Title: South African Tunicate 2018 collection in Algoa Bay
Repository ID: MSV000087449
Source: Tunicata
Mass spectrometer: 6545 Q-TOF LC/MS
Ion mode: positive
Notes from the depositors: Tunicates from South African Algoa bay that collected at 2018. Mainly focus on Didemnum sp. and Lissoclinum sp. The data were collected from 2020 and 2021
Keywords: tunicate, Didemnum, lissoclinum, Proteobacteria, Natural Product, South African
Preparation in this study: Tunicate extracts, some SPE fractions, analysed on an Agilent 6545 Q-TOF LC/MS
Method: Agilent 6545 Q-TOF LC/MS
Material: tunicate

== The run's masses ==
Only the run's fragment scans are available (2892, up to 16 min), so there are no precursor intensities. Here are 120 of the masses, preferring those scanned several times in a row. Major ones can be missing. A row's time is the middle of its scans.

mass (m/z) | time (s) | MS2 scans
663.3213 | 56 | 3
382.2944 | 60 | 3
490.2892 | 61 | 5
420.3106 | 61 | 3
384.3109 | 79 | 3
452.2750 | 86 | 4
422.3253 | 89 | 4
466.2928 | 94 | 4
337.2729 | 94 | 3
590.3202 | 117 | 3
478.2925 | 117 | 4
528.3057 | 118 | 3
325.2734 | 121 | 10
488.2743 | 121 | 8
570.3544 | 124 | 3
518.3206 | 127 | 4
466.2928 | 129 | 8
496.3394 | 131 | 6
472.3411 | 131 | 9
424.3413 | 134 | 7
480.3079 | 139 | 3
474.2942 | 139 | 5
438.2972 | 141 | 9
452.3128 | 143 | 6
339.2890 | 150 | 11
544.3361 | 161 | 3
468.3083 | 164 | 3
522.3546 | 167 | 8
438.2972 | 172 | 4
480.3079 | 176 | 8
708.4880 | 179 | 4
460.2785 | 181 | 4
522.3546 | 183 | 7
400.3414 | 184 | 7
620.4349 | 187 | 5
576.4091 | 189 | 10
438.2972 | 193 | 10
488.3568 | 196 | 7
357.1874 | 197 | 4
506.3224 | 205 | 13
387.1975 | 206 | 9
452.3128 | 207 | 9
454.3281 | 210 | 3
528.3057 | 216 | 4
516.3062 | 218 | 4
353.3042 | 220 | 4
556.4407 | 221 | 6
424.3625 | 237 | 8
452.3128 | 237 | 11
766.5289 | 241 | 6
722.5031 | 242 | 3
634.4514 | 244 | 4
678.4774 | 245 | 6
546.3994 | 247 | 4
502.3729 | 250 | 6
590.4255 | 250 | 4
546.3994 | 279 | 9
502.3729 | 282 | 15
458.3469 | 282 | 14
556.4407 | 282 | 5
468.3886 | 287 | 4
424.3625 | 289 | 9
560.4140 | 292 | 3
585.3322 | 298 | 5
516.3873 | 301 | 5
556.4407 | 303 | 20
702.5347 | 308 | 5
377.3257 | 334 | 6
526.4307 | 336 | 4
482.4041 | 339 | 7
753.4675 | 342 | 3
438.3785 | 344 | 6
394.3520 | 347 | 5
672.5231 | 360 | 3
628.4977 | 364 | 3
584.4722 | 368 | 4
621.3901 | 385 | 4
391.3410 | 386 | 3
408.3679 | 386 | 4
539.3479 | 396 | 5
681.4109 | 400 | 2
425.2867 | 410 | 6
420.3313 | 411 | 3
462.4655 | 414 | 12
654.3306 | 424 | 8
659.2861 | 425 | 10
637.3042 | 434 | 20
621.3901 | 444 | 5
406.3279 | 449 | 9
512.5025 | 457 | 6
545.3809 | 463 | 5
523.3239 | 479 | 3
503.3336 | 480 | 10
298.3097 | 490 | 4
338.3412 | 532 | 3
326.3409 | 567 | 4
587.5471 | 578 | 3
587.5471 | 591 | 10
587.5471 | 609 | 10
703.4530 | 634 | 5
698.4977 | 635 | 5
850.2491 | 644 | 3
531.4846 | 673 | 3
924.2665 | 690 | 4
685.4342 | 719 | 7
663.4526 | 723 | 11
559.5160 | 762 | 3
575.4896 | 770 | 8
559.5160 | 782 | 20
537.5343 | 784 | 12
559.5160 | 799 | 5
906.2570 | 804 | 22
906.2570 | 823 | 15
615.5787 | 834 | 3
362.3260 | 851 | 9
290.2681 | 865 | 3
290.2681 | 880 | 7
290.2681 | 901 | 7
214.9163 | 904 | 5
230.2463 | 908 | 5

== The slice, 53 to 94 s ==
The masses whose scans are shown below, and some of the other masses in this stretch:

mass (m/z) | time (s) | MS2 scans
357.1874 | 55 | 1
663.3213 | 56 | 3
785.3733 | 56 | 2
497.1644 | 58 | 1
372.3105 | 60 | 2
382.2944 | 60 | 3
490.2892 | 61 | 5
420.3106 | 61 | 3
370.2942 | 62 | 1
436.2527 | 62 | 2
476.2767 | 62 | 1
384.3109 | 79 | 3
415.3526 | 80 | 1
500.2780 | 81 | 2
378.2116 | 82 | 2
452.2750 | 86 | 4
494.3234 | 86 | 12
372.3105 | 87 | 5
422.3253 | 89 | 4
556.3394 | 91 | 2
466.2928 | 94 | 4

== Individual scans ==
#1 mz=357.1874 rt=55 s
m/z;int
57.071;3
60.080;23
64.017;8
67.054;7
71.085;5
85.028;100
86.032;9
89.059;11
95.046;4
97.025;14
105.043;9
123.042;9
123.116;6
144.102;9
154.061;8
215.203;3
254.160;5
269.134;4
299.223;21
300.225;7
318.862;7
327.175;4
By mass alone: 154.061 C6H8N3O2+, 144.102 C7H14NO2+, 89.059 C4H9O2+, 85.028 C4H5O2+, 67.054 C5H7+. Possible markers: 85.028 (the acylcarnitine marker). Formula: undetermined. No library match.

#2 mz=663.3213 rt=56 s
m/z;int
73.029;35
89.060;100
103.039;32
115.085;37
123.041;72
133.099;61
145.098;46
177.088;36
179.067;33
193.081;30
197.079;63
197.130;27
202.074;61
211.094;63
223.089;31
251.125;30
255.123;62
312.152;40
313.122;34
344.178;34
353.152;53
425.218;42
By mass alone: 103.039 C4H7O3+, 89.060 C4H9O2+, 73.029 C3H5O2+. Possible markers: 89.060 (polyethylene glycol unit). Formula: undetermined. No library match.

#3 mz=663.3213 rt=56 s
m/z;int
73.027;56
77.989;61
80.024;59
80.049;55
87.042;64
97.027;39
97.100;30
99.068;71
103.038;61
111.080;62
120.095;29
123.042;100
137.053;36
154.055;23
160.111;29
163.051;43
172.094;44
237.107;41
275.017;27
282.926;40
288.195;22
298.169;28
By mass alone: 97.100 C7H13+, 80.049 C5H6N+, 80.024 C3H2N3+. Formula: undetermined. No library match.

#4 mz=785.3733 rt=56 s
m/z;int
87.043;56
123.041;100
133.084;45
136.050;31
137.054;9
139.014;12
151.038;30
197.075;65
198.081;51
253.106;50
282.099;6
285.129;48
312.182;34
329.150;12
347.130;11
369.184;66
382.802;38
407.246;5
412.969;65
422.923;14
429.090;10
By mass alone: 139.014 C5H3N2O3+, 87.043 C4H7O2+. Formula: undetermined. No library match.

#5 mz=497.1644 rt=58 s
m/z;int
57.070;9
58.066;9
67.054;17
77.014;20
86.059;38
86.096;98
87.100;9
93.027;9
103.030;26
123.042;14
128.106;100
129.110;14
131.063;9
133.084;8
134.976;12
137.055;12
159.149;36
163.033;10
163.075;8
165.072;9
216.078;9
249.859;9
By mass alone: 86.096 C5H12N+, 67.054 C5H7+, 58.066 C3H8N+, 57.070 C4H9+. Possible markers: 86.096 (leucine or isoleucine immonium). Formula: undetermined. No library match.

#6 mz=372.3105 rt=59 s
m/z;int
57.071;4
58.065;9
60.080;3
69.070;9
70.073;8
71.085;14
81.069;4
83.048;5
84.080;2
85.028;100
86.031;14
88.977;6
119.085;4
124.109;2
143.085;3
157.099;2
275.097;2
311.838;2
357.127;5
Ion formula C21H42NO4+; adduct and structure open.
Assigned peaks:
119.085 C9H11+
85.028 C4H5O2+
83.048 C5H7O+
71.085 C5H11+
69.070 C5H9+
58.065 C3H8N+

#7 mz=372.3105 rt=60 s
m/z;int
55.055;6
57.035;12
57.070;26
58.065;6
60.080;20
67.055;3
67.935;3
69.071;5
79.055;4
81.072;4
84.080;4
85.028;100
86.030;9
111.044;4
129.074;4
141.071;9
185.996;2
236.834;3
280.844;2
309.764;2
Ion formula C21H42NO4+; adduct and structure open. Likely class: Fatty Acyls.
Assigned peaks:
111.044 C6H7O2+
85.028 C4H5O2+
79.055 C6H7+
69.071 C5H9+
60.080 C3H10N+
58.065 C3H8N+
57.070 C4H9+

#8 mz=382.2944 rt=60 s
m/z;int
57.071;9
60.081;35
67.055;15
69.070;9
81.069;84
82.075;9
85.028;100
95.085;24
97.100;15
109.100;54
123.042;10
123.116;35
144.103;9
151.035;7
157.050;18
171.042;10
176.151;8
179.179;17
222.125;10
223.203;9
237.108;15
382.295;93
Lipid: CAR 15:2 (C22H39NO4, [M+H]+). Double-bond position and branching are not determined.
Assigned peaks:
382.295 C22H40NO4+ (precursor)
222.125 C13H18O3+•
179.179 C13H23+
157.050 C7H9O4+
144.103 C7H14NO2+
123.116 C9H15+
109.100 C8H13+
97.100 C7H13+
95.085 C7H11+
85.028 C4H5O2+
81.069 C6H9+
69.070 C5H9+
67.055 C5H7+
60.081 C3H10N+
57.071 C4H9+

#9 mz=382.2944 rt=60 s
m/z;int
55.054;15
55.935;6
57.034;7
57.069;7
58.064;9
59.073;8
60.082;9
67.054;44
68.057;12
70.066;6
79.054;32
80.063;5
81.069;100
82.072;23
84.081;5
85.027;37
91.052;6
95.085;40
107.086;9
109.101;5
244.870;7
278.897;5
Ion formula C22H40NO4+; adduct and structure open.
Assigned peaks:
109.101 C8H13+
107.086 C8H11+
95.085 C7H11+
85.027 C4H5O2+
84.081 C5H10N+
81.069 C6H9+
79.054 C6H7+
70.066 C4H8N+
67.054 C5H7+
60.082 C3H10N+
57.034 C3H5O+
55.054 C4H7+

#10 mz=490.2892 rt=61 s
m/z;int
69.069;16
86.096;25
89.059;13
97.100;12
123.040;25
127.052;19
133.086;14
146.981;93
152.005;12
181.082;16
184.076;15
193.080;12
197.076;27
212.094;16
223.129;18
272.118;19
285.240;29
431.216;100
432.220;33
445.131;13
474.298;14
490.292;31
Ion C22H46NNaO7P+, likely [M+Na]+ of C22H46NO7P; structure open.

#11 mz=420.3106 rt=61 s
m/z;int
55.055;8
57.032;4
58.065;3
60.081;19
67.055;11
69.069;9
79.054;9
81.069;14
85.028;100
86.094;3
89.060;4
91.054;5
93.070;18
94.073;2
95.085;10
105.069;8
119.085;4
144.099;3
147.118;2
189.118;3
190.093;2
A weak lead: CAR 18:4, C25H41NO4, [M+H]+.
Assigned peaks:
119.085 C9H11+
105.069 C8H9+
95.085 C7H11+
93.070 C7H9+
91.054 C7H7+
85.028 C4H5O2+
81.069 C6H9+
79.054 C6H7+
69.069 C5H9+
67.055 C5H7+
60.081 C3H10N+
55.055 C4H7+

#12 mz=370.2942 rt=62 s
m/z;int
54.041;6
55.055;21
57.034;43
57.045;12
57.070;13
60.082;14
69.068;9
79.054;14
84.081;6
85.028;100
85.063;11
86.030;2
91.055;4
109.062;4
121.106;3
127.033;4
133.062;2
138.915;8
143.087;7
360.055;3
Ion formula C21H40NO4+; adduct and structure open.
Assigned peaks:
85.028 C4H5O2+
84.081 C5H10N+
79.054 C6H7+
60.082 C3H10N+
57.070 C4H9+
57.034 C3H5O+
55.055 C4H7+

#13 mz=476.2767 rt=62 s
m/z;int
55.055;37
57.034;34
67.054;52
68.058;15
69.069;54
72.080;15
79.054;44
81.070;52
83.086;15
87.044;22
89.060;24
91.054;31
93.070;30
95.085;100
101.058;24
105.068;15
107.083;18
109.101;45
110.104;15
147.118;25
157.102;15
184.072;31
Candidate ion formulas, none certain: C23H43NO7P+ 0.57; C21H44NNaO7P+ 0.17. Top candidate: [M+H]+ of C23H42NO7P. Assuming C23H43NO7P+: fragments: 109.101 C8H13+, 95.085 C7H11+, 93.070 C7H9+, 91.054 C7H7+, 89.060 C4H9O2+, 87.044 C4H7O2+, 83.086 C6H11+, 81.070 C6H9+, 79.054 C6H7+, 72.080 C4H10N+, 69.069 C5H9+, 67.054 C5H7+, 57.034 C3H5O+, 55.055 C4H7+. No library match.

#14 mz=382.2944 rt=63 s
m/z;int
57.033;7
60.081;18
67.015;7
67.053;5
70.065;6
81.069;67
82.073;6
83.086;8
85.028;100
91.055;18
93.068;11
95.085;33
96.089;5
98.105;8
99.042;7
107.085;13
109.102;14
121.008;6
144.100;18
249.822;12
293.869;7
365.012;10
Ion formula C22H40NO4+; adduct and structure open.
Assigned peaks:
107.085 C8H11+
95.085 C7H11+
91.055 C7H7+
85.028 C4H5O2+
83.086 C6H11+
81.069 C6H9+
70.065 C4H8N+
60.081 C3H10N+
57.033 C3H5O+

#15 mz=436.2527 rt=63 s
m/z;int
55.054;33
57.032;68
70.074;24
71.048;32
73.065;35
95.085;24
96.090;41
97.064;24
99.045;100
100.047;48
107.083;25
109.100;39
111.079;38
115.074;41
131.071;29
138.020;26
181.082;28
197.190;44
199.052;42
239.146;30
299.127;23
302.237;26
Ion formula probably C20H38NO9+. A better scan would help confirm this.

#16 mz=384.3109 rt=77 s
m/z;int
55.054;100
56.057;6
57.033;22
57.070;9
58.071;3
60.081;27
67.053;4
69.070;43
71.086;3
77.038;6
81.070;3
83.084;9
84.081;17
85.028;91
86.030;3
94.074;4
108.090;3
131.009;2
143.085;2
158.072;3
Ion formula C22H42NO4+; adduct and structure open.
Assigned peaks:
85.028 C4H5O2+
84.081 C5H10N+
69.070 C5H9+
60.081 C3H10N+
57.070 C4H9+
57.033 C3H5O+
55.054 C4H7+

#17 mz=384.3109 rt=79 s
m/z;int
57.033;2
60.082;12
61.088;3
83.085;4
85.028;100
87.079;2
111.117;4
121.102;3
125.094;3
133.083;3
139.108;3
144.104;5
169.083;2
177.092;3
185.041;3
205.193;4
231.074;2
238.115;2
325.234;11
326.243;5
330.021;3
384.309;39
Fragments are those of a acylcarnitine. Mass fits CAR 15:1, C22H41NO4, as [M+H]+. Double-bond position and branching are not determined.
Assigned peaks:
384.309 C22H42NO4+ (precursor)
111.117 C8H15+
85.028 C4H5O2+
60.082 C3H10N+

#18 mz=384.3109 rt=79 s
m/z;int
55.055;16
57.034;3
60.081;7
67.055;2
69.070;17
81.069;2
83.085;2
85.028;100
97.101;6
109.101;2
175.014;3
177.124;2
Ion formula C22H42NO4+; adduct and structure open. Likely class: Fatty Acyls.
Assigned peaks:
97.101 C7H13+
85.028 C4H5O2+
69.070 C5H9+
60.081 C3H10N+
55.055 C4H7+

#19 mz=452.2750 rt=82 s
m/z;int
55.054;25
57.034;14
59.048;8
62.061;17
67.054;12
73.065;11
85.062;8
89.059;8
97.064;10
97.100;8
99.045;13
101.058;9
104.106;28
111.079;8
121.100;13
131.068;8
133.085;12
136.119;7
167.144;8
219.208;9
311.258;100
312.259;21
Ion formula probably C21H43NO7P+.
Assigned peaks:
311.258 C19H35O3+ (C2H8NO4P lost)
167.144 C11H19O+
133.085 C6H13O3+
111.079 C7H11O+
104.106 C5H14NO+
99.045 C5H7O2+
97.064 C6H9O+
89.059 C4H9O2+
73.065 C4H9O+
67.054 C5H7+
57.034 C3H5O+
55.054 C4H7+

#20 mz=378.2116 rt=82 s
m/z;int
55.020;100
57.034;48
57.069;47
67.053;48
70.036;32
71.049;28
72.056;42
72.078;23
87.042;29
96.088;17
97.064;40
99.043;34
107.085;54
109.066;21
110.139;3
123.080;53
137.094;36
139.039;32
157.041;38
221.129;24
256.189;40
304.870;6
Ion formula probably C17H32NO8+.

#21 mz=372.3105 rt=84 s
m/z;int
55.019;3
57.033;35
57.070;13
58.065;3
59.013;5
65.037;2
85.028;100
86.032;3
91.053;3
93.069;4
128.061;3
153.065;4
[M]+ of C21H42NO4. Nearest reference: CAR 14:0; the fit is partial. (acylcarnitine).
Assigned peaks:
85.028 C4H5O2+
58.065 C3H8N+
57.070 C4H9+
57.033 C3H5O+

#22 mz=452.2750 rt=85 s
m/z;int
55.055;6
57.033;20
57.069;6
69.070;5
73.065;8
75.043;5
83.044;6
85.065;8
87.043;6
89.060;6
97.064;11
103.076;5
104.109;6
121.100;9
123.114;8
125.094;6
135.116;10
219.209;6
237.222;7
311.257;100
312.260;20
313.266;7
Lipid: LPE 16:1 (C21H42NO7P, [M+H]+). Double-bond position and branching are not determined.
Assigned peaks:
311.257 C19H35O3+ (C2H8NO4P lost)
237.222 C16H29O+
135.116 C10H15+
89.060 C4H9O2+
85.065 C5H9O+
75.043 C3H7O2+
73.065 C4H9O+
69.070 C5H9+
57.069 C4H9+
57.033 C3H5O+
55.055 C4H7+

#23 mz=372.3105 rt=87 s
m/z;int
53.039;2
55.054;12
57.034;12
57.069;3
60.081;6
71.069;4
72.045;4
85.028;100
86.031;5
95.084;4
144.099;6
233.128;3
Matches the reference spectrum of CAR 14:0: C21H42NO4, ion [M]+. Class: acylcarnitine.
Assigned peaks:
85.028 C4H5O2+
60.081 C3H10N+
57.069 C4H9+
57.034 C3H5O+

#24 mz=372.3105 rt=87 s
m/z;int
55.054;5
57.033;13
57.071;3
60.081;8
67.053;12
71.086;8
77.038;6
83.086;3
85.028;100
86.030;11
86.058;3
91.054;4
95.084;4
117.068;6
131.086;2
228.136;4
Tentative: CAR 14:0 (C21H41NO4, [M+H]+).
Assigned peaks:
85.028 C4H5O2+
71.086 C5H11+
60.081 C3H10N+
57.033 C3H5O+

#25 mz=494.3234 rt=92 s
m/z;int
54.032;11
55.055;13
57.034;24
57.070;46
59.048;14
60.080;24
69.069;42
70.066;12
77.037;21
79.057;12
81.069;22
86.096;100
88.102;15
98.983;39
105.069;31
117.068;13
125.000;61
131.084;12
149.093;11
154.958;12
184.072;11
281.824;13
A weak lead: LPC 16:1, C24H48NO7P, [M+H]+.
Assigned peaks:
184.072 C5H15NO4P+
125.000 C2H6O4P+
105.069 C8H9+
98.983 H4O4P+
86.096 C5H12N+
70.066 C4H8N+
69.069 C5H9+
60.080 C3H10N+
57.070 C4H9+
57.034 C3H5O+

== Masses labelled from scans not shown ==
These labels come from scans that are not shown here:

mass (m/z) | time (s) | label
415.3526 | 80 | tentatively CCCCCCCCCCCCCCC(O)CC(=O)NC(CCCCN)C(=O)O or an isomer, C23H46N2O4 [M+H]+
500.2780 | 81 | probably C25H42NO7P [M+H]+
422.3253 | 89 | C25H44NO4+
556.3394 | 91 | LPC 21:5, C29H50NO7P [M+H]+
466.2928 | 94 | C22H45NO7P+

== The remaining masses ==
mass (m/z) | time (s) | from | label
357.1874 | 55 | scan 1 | unlabelled
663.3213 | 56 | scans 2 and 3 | unlabelled
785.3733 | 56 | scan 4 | unlabelled
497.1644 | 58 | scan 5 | unlabelled
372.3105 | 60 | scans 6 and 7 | C21H42NO4+
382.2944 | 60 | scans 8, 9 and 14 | CAR 15:2, C22H39NO4 [M+H]+
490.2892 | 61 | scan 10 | probably C22H46NO7P [M+Na]+
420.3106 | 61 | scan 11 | tentatively CAR 18:4, C25H41NO4 [M+H]+
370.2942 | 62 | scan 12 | C21H40NO4+
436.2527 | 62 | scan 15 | tentatively C20H38NO9+
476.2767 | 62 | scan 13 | unlabelled
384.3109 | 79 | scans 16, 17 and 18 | CAR 15:1, C22H41NO4 [M+H]+
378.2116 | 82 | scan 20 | tentatively C17H32NO8+
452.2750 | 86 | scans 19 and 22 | LPE 16:1, C21H42NO7P [M+H]+
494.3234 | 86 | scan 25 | tentatively LPC 16:1, C24H48NO7P [M+H]+
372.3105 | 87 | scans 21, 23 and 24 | putatively CAR 14:0, C21H42NO4 [M]+